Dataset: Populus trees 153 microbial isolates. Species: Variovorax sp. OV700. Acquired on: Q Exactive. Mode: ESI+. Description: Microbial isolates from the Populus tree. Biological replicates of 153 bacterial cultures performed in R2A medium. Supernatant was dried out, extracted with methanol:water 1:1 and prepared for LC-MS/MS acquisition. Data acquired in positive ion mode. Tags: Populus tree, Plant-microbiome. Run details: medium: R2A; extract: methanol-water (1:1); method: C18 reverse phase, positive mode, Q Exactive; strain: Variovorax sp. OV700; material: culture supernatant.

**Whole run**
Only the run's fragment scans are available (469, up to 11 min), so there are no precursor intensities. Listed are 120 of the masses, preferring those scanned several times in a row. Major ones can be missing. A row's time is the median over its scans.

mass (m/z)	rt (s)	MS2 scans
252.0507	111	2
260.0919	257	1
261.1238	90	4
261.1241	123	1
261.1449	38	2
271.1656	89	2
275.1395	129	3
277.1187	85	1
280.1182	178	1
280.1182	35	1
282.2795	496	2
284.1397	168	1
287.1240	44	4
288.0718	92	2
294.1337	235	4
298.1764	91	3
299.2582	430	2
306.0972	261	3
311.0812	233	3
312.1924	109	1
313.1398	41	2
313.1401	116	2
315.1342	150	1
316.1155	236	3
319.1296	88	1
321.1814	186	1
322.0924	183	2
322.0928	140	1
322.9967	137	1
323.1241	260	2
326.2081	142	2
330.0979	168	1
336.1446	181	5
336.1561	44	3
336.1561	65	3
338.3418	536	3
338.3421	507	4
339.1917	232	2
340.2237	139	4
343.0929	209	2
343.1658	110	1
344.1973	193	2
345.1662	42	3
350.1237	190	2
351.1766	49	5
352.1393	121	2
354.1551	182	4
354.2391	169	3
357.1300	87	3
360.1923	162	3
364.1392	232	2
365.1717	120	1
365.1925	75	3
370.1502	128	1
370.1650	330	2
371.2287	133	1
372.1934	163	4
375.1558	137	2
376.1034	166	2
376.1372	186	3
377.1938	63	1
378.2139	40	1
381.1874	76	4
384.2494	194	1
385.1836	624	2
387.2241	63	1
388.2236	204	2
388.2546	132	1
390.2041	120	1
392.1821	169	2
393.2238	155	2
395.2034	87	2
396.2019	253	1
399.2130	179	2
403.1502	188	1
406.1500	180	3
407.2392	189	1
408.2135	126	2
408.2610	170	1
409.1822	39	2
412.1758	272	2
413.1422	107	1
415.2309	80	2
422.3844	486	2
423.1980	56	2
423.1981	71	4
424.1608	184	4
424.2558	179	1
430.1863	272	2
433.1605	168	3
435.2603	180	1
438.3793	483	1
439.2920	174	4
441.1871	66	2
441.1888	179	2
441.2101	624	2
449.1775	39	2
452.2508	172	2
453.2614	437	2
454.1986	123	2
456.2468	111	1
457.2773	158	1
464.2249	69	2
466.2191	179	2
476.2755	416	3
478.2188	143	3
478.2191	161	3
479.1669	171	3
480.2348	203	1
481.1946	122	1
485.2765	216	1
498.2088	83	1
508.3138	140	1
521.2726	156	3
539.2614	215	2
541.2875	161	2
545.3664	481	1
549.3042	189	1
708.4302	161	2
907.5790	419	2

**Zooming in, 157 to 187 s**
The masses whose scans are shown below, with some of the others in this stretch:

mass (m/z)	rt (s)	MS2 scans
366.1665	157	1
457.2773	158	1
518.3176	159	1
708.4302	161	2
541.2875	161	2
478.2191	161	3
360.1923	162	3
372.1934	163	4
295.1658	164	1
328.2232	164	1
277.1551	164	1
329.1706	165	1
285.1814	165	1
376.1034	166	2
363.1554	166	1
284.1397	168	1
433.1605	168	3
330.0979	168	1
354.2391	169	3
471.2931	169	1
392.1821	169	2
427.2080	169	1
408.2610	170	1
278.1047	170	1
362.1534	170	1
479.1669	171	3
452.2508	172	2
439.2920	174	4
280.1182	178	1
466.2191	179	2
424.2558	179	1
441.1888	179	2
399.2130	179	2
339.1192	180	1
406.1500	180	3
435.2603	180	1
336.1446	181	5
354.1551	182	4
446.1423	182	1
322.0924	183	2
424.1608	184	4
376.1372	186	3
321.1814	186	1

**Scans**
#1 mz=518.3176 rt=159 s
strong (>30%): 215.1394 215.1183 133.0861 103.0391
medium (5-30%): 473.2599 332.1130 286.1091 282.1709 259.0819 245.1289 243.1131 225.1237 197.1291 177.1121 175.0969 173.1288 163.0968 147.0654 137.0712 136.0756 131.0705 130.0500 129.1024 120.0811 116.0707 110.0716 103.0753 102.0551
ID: Ion C22H48NO12+, likely [M+NH4]+ of C22H44O12; structure open. A better scan would help confirm this. (p = 0.92).
Ranked candidates for C22H44O12 [M+NH4]+: CCOC(=O)COCCOCCOCCOCCOCCOCCOCCOCCOCCO (in silico) (11%); none of these (89%)
Peaks: 473.2599 C20H41O12+ (loss of C2H7N); 282.1709 C15H24NO4+; 259.0819 C11H15O7+; 177.1121 C8H17O4+; 175.0969 C8H15O4+; 163.0968 C7H15O4+; 147.0654 C6H11O4+; 133.0861 C6H13O3+; 131.0705 C6H11O3+; 103.0753 C5H11O2+; 103.0391 C4H7O3+

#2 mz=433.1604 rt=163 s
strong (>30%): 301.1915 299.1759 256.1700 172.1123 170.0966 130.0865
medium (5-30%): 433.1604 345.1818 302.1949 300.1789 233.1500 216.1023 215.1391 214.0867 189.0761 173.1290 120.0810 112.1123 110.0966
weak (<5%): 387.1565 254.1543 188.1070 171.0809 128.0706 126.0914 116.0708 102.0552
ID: Formula only (level 4): ion C21H25N2O8+; adduct uncertain.
Peaks: 433.1604 C21H25N2O8+ (precursor); 387.1565 C20H23N2O6+ (loss of CH2O2); 345.1818 C19H25N2O4+ (loss of C2O4); 301.1915 C18H25N2O2+; 299.1759 C18H23N2O2+; 256.1700 C17H22NO+; 254.1543 C17H20NO+; 216.1023 C13H14NO2+; 215.1391 C10H19N2O3+; 214.0867 C13H12NO2+; 189.0761 C8H13O5+; 188.1070 C12H14NO+; 173.1290 C8H17N2O2+; 172.1123 C12H14N+; 171.0809 C12H11O+; 170.0966 C12H12N+; 130.0865 C6H12NO2+; 128.0706 C6H10NO2+; 126.0914 C7H12NO+; 116.0708 C5H10NO2+; 112.1123 C7H14N+; 110.0966 C7H12N+; 102.0552 C4H8NO2+

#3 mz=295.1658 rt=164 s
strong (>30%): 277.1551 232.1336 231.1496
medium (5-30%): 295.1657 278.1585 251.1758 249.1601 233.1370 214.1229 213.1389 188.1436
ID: The ion is C15H23N2O4+. (p = 1.00).
Peaks: 295.1657 C15H23N2O4+ (precursor); 277.1551 C15H21N2O3+ (loss of H2O); 251.1758 C14H23N2O2+ (loss of CO2); 249.1601 C14H21N2O2+ (loss of CH2O2); 232.1336 C14H18NO2+ (loss of CH5NO2); 231.1496 C14H19N2O+ (loss of CH2O2 + H2O); 214.1229 C14H16NO+; 213.1389 C14H17N2+; 188.1436 C13H18N+

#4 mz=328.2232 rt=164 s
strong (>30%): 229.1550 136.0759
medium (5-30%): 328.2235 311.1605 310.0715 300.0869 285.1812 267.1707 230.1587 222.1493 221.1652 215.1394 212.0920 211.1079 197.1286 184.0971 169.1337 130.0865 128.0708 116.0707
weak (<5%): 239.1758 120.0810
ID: Ion C16H30N3O4+, likely [M+H]+ of C16H29N3O4; structure open. (p = 0.96).
Peaks: 328.2235 C16H30N3O4+ (precursor); 285.1812 C14H25N2O4+ (loss of C2H5N); 267.1707 C14H23N2O3+ (loss of C2H7NO); 239.1758 C13H23N2O2+ (loss of C3H7NO2); 229.1550 C11H21N2O3+ (loss of C5H9NO); 222.1493 C13H20NO2+; 221.1652 C13H21N2O+; 215.1394 C10H19N2O3+; 212.0920 C10H14NO4+; 211.1079 C10H15N2O3+; 197.1286 C10H17N2O2+; 184.0971 C9H14NO3+; 169.1337 C9H17N2O+; 136.0759 C8H10NO+; 130.0865 C6H12NO2+; 128.0708 C6H10NO2+; 116.0707 C5H10NO2+

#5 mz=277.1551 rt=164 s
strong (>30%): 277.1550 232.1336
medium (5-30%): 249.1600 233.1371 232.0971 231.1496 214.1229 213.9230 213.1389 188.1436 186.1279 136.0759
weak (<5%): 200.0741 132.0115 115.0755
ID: The ion is C15H21N2O3+. (p = 0.99).
Peaks: 277.1550 C15H21N2O3+ (precursor); 249.1600 C14H21N2O2+ (loss of CO); 232.1336 C14H18NO2+ (loss of CH3NO); 232.0971 C13H14NO3+ (loss of C2H7N); 231.1496 C14H19N2O+ (loss of CH2O2); 214.1229 C14H16NO+ (loss of CH5NO2); 213.1389 C14H17N2+ (loss of CH2O2 + H2O); 188.1436 C13H18N+ (loss of C2H3NO3); 186.1279 C13H16N+ (loss of C2H5NO3); 136.0759 C8H10NO+; 115.0755 C6H11O2+

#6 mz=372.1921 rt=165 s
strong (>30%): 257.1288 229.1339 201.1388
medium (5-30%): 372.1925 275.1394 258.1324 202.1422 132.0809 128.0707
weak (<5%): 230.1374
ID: Ion C20H26N3O4+, likely [M+H]+ of C20H25N3O4; structure open. (p = 0.98). Likely class: Carboxylic acids and derivatives.
Peaks: 372.1925 C20H26N3O4+ (precursor); 275.1394 C15H19N2O3+ (loss of C5H7NO); 257.1288 C15H17N2O2+; 229.1339 C14H17N2O+; 201.1388 C13H17N2+; 132.0809 C9H10N+; 128.0707 C6H10NO2+

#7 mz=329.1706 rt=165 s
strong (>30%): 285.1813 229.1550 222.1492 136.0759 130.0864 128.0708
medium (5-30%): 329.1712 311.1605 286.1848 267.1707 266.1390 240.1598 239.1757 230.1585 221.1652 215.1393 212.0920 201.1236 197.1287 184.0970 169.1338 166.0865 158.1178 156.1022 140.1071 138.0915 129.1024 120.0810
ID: Ion C15H25N2O6+, likely [M+H]+ of C15H24N2O6; structure open. (p = 0.89).
Peaks: 329.1712 C15H25N2O6+ (precursor); 311.1605 C15H23N2O5+ (loss of H2O); 285.1813 C14H25N2O4+ (loss of CO2); 267.1707 C14H23N2O3+ (loss of CH2O3); 266.1390 C14H20NO4+ (loss of CH5NO2); 240.1598 C13H22NO3+ (loss of C2H3NO3); 239.1757 C13H23N2O2+ (loss of C2H2O4); 229.1550 C11H21N2O3+; 222.1492 C13H20NO2+; 221.1652 C13H21N2O+; 215.1393 C10H19N2O3+; 212.0920 C10H14NO4+; 201.1236 C9H17N2O3+; 197.1287 C10H17N2O2+; 184.0970 C9H14NO3+; 169.1338 C9H17N2O+; 166.0865 C9H12NO2+; 158.1178 C8H16NO2+; 156.1022 C8H14NO2+; 140.1071 C8H14NO+; 138.0915 C8H12NO+; 136.0759 C8H10NO+; 130.0864 C6H12NO2+; 129.1024 C6H13N2O+; 128.0708 C6H10NO2+

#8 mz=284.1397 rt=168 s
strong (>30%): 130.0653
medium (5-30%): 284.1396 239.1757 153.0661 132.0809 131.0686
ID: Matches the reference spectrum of cyclo(L-Trp-L-Pro). Formula C16H17N3O2, ion [M+H]+, structure O=C1NC(Cc2c[nH]c3ccccc23)C(=O)N2CCCC12. Isomers are not excluded. Class: Organic acids and derivatives / Carboxylic acids and derivatives.
Peaks: 284.1396 C16H18N3O2+ (precursor); 153.0661 C7H9N2O2+ from *C1NC(=O)C2CCCN2C1=O; 132.0809 C9H10N+ from *Cc1c[nH]c2ccccc12; 130.0653 C9H8N+ indolylmethyl (quinolinium)

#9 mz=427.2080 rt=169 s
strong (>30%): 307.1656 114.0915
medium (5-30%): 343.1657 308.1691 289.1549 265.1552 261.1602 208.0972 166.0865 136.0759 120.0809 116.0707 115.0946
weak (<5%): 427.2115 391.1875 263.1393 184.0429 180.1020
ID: Ion C20H31N2O8+, likely [M+H]+ of C20H30N2O8; structure open. (p = 0.93).
Peaks: 427.2115 C20H31N2O8+ (precursor); 391.1875 C20H27N2O6+ (loss of 2 H2O); 343.1657 C19H23N2O4+; 307.1656 C16H23N2O4+; 289.1549 C16H21N2O3+; 265.1552 C14H21N2O3+; 263.1393 C14H19N2O3+; 261.1602 C15H21N2O2+; 208.0972 C11H14NO3+; 180.1020 C10H14NO2+; 166.0865 C9H12NO2+; 136.0759 C8H10NO+; 116.0707 C5H10NO2+; 114.0915 C6H12NO+

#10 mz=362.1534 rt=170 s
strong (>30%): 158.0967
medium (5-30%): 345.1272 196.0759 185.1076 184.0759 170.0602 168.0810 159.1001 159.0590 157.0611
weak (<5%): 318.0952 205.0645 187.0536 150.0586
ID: Ion C18H24N3O3S+, likely [M+H]+ of C18H23N3O3S; structure open. (p = 0.99). Likely class: Carboxylic acids and derivatives.
Ranked candidates for C18H23N3O3S [M+H]+: CSCCC(NC(=O)C1Cc2c([nH]c3ccccc23)C(C)N1)C(=O)O (in silico) (18%); none of these (82%)
Peaks: 345.1272 C18H21N2O3S+ (loss of NH3); 185.1076 C12H13N2+; 159.0590 C6H11N2OS+; 158.0967 C11H12N+; 157.0611 C6H9N2O3+; 150.0586 C5H12NO2S+

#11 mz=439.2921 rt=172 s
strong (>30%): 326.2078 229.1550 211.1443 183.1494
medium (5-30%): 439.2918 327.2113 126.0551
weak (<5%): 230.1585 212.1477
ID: Ion C22H39N4O5+, likely [M+H]+ of C22H38N4O5; structure open. (p = 1.00). Likely class: Polypeptides.
Ranked candidates for C22H38N4O5 [M+H]+: CC(C)CC(N)C(=O)N1CCCC1C(=O)N1CCCC1C(=O)NC(CC(C)C)C(=O)O (9%); CCC(C)C(N)C(=O)N1CCCC1C(=O)N1CCCC1C(=O)NC(CC(C)C)C(=O)O (in silico) (7%); CCC(C)C(NC(=O)C1CCCN1C(=O)C1CCCN1C(=O)C(N)CC(C)C)C(=O)O (in silico) (4%); CCC(C)C(N)C(=O)N1CCCC1C(=O)N1CCCC1C(=O)NC(C(=O)O)C(C)CC (in silico) (4%); none of these (76%)
Peaks: 439.2918 C22H39N4O5+ (precursor); 326.2078 C16H28N3O4+; 229.1550 C11H21N2O3+; 211.1443 C11H19N2O2+; 183.1494 C10H19N2O+; 126.0551 C6H8NO2+

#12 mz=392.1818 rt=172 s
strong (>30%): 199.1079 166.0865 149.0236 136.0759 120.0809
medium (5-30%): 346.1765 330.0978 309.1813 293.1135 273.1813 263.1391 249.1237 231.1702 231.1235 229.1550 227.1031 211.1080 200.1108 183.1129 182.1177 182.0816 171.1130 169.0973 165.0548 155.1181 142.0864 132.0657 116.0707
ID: Ion C19H26N3O6+, likely [M+H]+ of C19H25N3O6; structure open. (p = 0.97).
Peaks: 346.1765 C18H24N3O4+ (loss of CH2O2); 309.1813 C16H25N2O4+ (loss of C3HNO2); 293.1135 C14H17N2O5+ (loss of C5H9NO); 263.1391 C14H19N2O3+; 249.1237 C13H17N2O3+; 231.1235 C11H19O5+; 229.1550 C11H21N2O3+; 227.1031 C10H15N2O4+; 211.1080 C10H15N2O3+; 199.1079 C9H15N2O3+; 183.1129 C9H15N2O2+; 182.1177 C10H16NO2+; 182.0816 C9H12NO3+; 171.1130 C8H15N2O2+; 169.0973 C8H13N2O2+; 166.0865 C9H12NO2+; 165.0548 C9H9O3+; 155.1181 C8H15N2O+; 149.0236 C8H5O3+; 142.0864 C7H12NO2+; 136.0759 C8H10NO+; 132.0657 C5H10NO3+; 116.0707 C5H10NO2+

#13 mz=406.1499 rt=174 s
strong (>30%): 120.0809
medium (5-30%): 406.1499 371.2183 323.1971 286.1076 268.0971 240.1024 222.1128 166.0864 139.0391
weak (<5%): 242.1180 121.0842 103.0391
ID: The ion is C20H24NO8+. (p = 0.91). Likely class: Carboxylic acids and derivatives.
Peaks: 406.1499 C20H24NO8+ (precursor); 286.1076 C16H16NO4+; 268.0971 C16H14NO3+; 242.1180 C15H16NO2+; 240.1024 C15H14NO2+; 222.1128 C12H16NO3+; 166.0864 C9H12NO2+; 139.0391 C7H7O3+; 103.0391 C4H7O3+

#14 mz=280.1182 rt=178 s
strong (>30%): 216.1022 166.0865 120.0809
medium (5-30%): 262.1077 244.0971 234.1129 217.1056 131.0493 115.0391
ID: Ion C14H18NO5+, likely [M+H]+ of C14H17NO5; structure open. (p = 1.00). Likely class: Carboxylic acids and derivatives.
Ranked candidates for C14H17NO5 [M+H]+: 5-[[(1S)-1-carboxy-2-phenylethyl]amino]-5-oxopentanoic acid, O=C(O)CCCC(=O)NC(Cc1ccccc1)C(=O)O (14%); CC(CC(=O)NC(Cc1ccccc1)C(=O)O)C(=O)O (in silico) (4%); CC(CC(=O)O)C(=O)NC(Cc1ccccc1)C(=O)O (in silico) (4%); none of these (78%)
Peaks: 262.1077 C14H16NO4+ (loss of H2O); 244.0971 C14H14NO3+ (loss of 2 H2O); 234.1129 C13H16NO3+ (loss of CH2O2); 216.1022 C13H14NO2+ (loss of CH2O2 + H2O); 166.0865 C9H12NO2+; 131.0493 C9H7O+; 115.0391 C5H7O3+

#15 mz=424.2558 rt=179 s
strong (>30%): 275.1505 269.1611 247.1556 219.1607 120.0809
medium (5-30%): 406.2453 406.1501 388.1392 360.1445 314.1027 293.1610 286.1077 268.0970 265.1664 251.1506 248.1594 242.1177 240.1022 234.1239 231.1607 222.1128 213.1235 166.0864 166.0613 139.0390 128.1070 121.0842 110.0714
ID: Ion C20H34N5O5+, likely [M+H]+ of C20H33N5O5; structure open. (p = 0.98). Likely class: Polypeptides.
Peaks: 406.2453 C20H32N5O4+ (loss of H2O); 293.1610 C14H21N4O3+; 275.1505 C14H19N4O2+; 269.1611 C12H21N4O3+; 265.1664 C13H21N4O2+; 251.1506 C12H19N4O2+; 247.1556 C13H19N4O+; 234.1239 C12H16N3O2+; 231.1607 C13H19N4+; 222.1128 C12H16NO3+; 219.1607 C12H19N4+; 213.1235 C10H17N2O3+; 166.0864 C9H12NO2+; 166.0613 C7H8N3O2+; 139.0390 C7H7O3+; 128.1070 C7H14NO+; 110.0714 C5H8N3+

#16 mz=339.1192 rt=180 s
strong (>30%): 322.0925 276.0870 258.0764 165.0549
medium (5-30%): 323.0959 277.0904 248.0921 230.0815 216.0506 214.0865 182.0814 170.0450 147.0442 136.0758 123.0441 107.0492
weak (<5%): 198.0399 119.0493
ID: The ion is C15H19N2O7+. (p = 1.00). Likely class: Carboxylic acids and derivatives.
Peaks: 322.0925 C15H16NO7+ (loss of NH3); 276.0870 C14H14NO5+ (loss of CH5NO2); 258.0764 C14H12NO4+; 248.0921 C13H14NO4+ (loss of C2H5NO3); 230.0815 C13H12NO3+; 216.0506 C8H10NO6+; 214.0865 C13H12NO2+; 198.0399 C8H8NO5+; 182.0814 C9H12NO3+; 170.0450 C7H8NO4+; 165.0549 C9H9O3+; 147.0442 C9H7O2+; 136.0758 C8H10NO+; 123.0441 C7H7O2+; 119.0493 C8H7O+; 107.0492 C7H7O+

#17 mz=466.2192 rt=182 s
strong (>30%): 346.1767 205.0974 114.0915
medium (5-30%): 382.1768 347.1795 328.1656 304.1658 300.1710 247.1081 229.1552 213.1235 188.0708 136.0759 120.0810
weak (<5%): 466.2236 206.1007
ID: Ion C22H32N3O8+, likely [M+H]+ of C22H31N3O8; structure open. (p = 0.96).
Peaks: 466.2236 C22H32N3O8+ (precursor); 382.1768 C21H24N3O4+; 346.1767 C18H24N3O4+; 328.1656 C18H22N3O3+; 304.1658 C16H22N3O3+; 300.1710 C17H22N3O2+; 247.1081 C13H15N2O3+; 229.1552 C11H21N2O3+; 213.1235 C10H17N2O3+; 205.0974 C11H13N2O2+; 188.0708 C11H10NO2+; 136.0759 C8H10NO+; 114.0915 C6H12NO+

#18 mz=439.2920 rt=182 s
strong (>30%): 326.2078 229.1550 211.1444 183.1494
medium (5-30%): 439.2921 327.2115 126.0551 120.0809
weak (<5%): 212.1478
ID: Ion C22H39N4O5+, likely [M+H]+ of C22H38N4O5; structure open. (p = 1.00). Likely class: Polypeptides.
Ranked candidates for C22H38N4O5 [M+H]+: CC(C)CC(N)C(=O)N1CCCC1C(=O)N1CCCC1C(=O)NC(CC(C)C)C(=O)O (9%); CCC(C)C(N)C(=O)N1CCCC1C(=O)N1CCCC1C(=O)NC(CC(C)C)C(=O)O (in silico) (7%); CCC(C)C(NC(=O)C1CCCN1C(=O)C1CCCN1C(=O)C(N)CC(C)C)C(=O)O (in silico) (4%); CCC(C)C(N)C(=O)N1CCCC1C(=O)N1CCCC1C(=O)NC(C(=O)O)C(C)CC (in silico) (4%); none of these (76%)
Peaks: 439.2921 C22H39N4O5+ (precursor); 326.2078 C16H28N3O4+; 229.1550 C11H21N2O3+; 211.1444 C11H19N2O2+; 183.1494 C10H19N2O+; 126.0551 C6H8NO2+

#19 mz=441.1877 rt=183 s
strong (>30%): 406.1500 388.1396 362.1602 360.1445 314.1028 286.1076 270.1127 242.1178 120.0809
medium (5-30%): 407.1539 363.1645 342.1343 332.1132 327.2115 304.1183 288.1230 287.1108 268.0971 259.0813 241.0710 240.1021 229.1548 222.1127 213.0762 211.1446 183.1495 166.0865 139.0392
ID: Best ion formula, uncertain: C20H29N2O9+. (p = 0.75).
Peaks: 406.1500 C20H24NO8+ (loss of H2O + NH3); 388.1396 C20H22NO7+ (loss of 2 H2O + NH3); 362.1602 C19H24NO6+ (loss of CH5NO3); 360.1445 C19H22NO6+; 342.1343 C19H20NO5+; 332.1132 C17H18NO6+; 314.1028 C17H16NO5+; 304.1183 C16H18NO5+; 288.1230 C16H18NO4+; 259.0813 C11H15O7+; 242.1178 C15H16NO2+; 241.0710 C11H13O6+; 240.1021 C15H14NO2+; 229.1548 C11H21N2O3+; 222.1127 C12H16NO3+; 213.0762 C10H13O5+; 211.1446 C11H19N2O2+; 183.1495 C10H19N2O+; 166.0865 C9H12NO2+; 139.0392 C7H7O3+

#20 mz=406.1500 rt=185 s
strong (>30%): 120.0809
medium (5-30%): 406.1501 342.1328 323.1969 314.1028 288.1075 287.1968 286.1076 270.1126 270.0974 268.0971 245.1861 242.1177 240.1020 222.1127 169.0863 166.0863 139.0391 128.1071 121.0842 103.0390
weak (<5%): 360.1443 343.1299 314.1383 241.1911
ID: The ion is C20H24NO8+. (p = 0.91). Likely class: Carboxylic acids and derivatives.
Peaks: 406.1501 C20H24NO8+ (precursor); 360.1443 C19H22NO6+ (loss of CH2O2); 342.1328 C19H20NO5+ (loss of CH2O2 + H2O); 314.1383 C18H20NO4+ (loss of C2H4O4); 314.1028 C17H16NO5+ (loss of C3H8O3); 288.1075 C12H18NO7+; 286.1076 C16H16NO4+; 270.1126 C16H16NO3+; 270.0974 C12H16NO6+; 268.0971 C16H14NO3+; 242.1177 C15H16NO2+; 240.1020 C15H14NO2+; 222.1127 C12H16NO3+; 169.0863 C9H13O3+; 166.0863 C9H12NO2+; 139.0391 C7H7O3+; 128.1071 C7H14NO+; 103.0390 C4H7O3+

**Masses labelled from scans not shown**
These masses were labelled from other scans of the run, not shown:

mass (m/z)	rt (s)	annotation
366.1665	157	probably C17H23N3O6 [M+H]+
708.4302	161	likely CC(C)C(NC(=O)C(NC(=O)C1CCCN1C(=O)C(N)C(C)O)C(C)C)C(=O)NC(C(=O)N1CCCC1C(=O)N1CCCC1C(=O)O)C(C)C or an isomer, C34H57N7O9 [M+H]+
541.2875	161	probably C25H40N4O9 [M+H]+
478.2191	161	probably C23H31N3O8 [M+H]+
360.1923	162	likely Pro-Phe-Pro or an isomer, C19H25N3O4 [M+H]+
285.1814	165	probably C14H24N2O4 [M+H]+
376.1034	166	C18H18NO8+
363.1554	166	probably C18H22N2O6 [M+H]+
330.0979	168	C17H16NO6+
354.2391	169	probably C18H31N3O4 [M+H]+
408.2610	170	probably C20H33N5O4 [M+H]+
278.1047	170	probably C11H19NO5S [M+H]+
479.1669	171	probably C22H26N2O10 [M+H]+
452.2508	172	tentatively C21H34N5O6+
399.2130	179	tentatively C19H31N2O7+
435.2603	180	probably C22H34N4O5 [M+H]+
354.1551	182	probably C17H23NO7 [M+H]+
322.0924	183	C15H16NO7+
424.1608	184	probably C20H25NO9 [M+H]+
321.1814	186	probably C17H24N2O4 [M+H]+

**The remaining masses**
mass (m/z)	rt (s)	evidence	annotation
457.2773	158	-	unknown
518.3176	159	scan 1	probably C22H44O12 [M+NH4]+, in a PEG-type series, so probably a contaminant
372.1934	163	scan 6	probably C20H25N3O4 [M+H]+
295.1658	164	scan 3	C15H23N2O4+
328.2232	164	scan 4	probably C16H29N3O4 [M+H]+
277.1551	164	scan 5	C15H21N2O3+
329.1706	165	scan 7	probably C15H24N2O6 [M+H]+
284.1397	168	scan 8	putatively cyclo(L-Trp-L-Pro), C16H17N3O2 [M+H]+
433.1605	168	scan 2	C21H25N2O8+
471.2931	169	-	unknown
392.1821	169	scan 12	probably C19H25N3O6 [M+H]+
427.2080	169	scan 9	probably C20H30N2O8 [M+H]+
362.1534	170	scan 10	probably C18H23N3O3S [M+H]+
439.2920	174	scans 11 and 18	probably C22H38N4O5 [M+H]+
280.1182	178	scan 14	probably C14H17NO5 [M+H]+
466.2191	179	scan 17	probably C22H31N3O8 [M+H]+
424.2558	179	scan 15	probably C20H33N5O5 [M+H]+
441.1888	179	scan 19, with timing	probably [M+NH4]+ of the molecule that gives 424.1608 (C20H25NO9)
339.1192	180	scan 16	C15H19N2O7+
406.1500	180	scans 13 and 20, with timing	probably [M+H-H2O]+ of the molecule that gives 424.1608 (C20H25NO9)
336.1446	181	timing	probably [M+H-H2O]+ of the molecule that gives 354.1551 (C17H23NO7)
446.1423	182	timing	probably [M+Na]+ of the molecule that gives 424.1608 (C20H25NO9)
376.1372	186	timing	probably [M+Na]+ of the molecule that gives 354.1551 (C17H23NO7)

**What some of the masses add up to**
- At 182 s, 3 masses probably come from one molecule, C17H23NO7: 354.1551 [M+H]+, 376.1372 [M+Na]+ and 336.1446 [M+H-H2O]+.
- At 184 s, 4 masses probably come from one molecule, C20H25NO9: 424.1608 [M+H]+, 446.1423 [M+Na]+, 441.1888 [M+NH4]+ and 406.1500 [M+H-H2O]+.